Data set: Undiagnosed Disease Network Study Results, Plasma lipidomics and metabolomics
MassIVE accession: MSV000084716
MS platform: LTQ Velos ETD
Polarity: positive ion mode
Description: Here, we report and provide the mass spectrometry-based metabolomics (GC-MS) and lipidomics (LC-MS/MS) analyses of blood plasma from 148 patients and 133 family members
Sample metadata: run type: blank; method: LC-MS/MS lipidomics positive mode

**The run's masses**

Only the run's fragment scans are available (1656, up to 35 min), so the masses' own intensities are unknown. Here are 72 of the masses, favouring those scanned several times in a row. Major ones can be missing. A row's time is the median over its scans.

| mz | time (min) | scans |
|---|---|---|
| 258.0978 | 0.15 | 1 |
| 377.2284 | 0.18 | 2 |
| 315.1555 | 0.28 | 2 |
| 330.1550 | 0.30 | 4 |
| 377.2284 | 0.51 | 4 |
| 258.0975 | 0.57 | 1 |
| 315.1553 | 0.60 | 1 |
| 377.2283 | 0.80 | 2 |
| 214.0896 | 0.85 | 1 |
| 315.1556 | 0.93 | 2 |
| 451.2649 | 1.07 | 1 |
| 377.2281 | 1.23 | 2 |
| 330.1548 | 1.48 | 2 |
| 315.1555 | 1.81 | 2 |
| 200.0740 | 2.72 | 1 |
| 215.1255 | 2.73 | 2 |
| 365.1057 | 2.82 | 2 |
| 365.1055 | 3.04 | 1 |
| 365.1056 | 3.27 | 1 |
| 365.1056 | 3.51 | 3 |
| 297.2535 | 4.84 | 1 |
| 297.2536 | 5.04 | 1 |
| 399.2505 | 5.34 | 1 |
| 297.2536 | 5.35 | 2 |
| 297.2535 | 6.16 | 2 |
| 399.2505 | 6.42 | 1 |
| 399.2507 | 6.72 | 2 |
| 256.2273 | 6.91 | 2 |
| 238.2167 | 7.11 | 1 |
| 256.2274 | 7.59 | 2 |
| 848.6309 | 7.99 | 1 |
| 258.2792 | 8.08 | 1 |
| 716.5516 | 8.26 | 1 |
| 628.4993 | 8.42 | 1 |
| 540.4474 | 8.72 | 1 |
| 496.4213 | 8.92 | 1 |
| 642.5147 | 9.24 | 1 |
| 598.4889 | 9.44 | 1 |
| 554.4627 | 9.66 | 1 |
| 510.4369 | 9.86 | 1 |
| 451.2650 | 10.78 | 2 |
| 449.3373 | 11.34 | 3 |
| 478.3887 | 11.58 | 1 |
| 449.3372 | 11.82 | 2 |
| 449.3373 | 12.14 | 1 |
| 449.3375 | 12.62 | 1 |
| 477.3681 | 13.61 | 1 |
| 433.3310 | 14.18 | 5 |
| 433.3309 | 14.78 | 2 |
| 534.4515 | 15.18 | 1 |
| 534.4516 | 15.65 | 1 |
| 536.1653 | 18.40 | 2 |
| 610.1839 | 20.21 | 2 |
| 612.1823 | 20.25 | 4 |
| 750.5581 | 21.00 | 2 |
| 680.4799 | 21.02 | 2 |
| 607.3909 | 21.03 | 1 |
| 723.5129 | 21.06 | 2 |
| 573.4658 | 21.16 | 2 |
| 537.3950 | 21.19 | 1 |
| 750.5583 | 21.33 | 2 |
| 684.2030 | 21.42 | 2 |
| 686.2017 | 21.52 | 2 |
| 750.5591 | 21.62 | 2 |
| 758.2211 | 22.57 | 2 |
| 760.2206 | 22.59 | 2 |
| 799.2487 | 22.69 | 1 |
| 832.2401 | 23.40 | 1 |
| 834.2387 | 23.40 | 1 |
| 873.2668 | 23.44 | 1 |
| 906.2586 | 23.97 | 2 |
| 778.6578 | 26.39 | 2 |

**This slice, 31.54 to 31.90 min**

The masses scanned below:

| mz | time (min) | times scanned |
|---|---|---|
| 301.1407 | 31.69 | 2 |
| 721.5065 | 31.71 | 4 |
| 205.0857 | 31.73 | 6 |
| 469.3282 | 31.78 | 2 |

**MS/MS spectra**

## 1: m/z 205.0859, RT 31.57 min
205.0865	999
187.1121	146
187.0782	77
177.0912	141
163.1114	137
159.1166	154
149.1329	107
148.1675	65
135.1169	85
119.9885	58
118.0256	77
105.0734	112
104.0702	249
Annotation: Tentative composition C12H13O3+. A better scan would help confirm this.

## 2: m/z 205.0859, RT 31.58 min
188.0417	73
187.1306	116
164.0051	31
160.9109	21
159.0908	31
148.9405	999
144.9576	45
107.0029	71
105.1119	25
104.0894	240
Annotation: Tentative composition C12H13O3+. A better scan would help confirm this. Much of the strong signal is not assigned to this ion.

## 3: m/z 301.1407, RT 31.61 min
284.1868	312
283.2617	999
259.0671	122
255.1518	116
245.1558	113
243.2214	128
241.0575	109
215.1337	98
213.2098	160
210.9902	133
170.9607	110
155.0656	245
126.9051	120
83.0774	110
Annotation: Tentative composition C16H22NaO4+. A better scan would help confirm this. Much of the strong signal is not assigned to this ion.

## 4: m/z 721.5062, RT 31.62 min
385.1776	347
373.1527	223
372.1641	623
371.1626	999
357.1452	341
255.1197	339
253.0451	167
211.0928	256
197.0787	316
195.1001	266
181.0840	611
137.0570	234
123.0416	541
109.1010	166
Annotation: Low-mass fragments fit 109.1010 C8H13+.

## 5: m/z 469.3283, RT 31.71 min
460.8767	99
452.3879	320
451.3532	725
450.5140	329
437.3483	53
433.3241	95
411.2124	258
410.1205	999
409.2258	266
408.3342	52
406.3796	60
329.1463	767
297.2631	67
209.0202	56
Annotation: Tentative composition C28H46NaO4+. Another ion of the same compound would help confirm this. Much of the strong signal is not assigned to this ion.

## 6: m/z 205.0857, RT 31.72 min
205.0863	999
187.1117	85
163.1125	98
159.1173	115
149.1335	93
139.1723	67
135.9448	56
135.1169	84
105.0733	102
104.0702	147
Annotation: Tentative composition C12H13O3+. A better scan would help confirm this.

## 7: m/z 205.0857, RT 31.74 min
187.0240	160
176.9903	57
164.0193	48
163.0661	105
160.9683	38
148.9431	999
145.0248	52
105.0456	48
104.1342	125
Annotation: Tentative composition C12H13O3+. A better scan would help confirm this. Much of the strong signal is not assigned to this ion.

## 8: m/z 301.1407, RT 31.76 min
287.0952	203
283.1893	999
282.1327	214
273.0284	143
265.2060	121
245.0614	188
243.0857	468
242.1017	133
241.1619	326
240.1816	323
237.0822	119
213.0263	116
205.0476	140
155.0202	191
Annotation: Tentative composition C16H22NaO4+. A better scan would help confirm this. Much of the strong signal is not assigned to this ion.

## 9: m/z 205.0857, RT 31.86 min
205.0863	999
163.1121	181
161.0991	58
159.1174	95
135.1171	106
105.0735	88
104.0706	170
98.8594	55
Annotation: Tentative composition C12H13O3+. A better scan would help confirm this.

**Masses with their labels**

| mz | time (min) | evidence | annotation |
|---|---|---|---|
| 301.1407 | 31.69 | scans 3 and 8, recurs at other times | tentatively C16H22NaO4+ (the spectrum may be mixed) (perhaps background, or a peak's tail) |
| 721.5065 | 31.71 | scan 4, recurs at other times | unknown (perhaps background, or a peak's tail) |
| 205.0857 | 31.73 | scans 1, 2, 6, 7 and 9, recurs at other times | tentatively C12H13O3+ (perhaps background, or a peak's tail) |
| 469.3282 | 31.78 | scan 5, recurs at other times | tentatively C28H46NaO4+ (the spectrum may be mixed) (perhaps background, or a peak's tail) |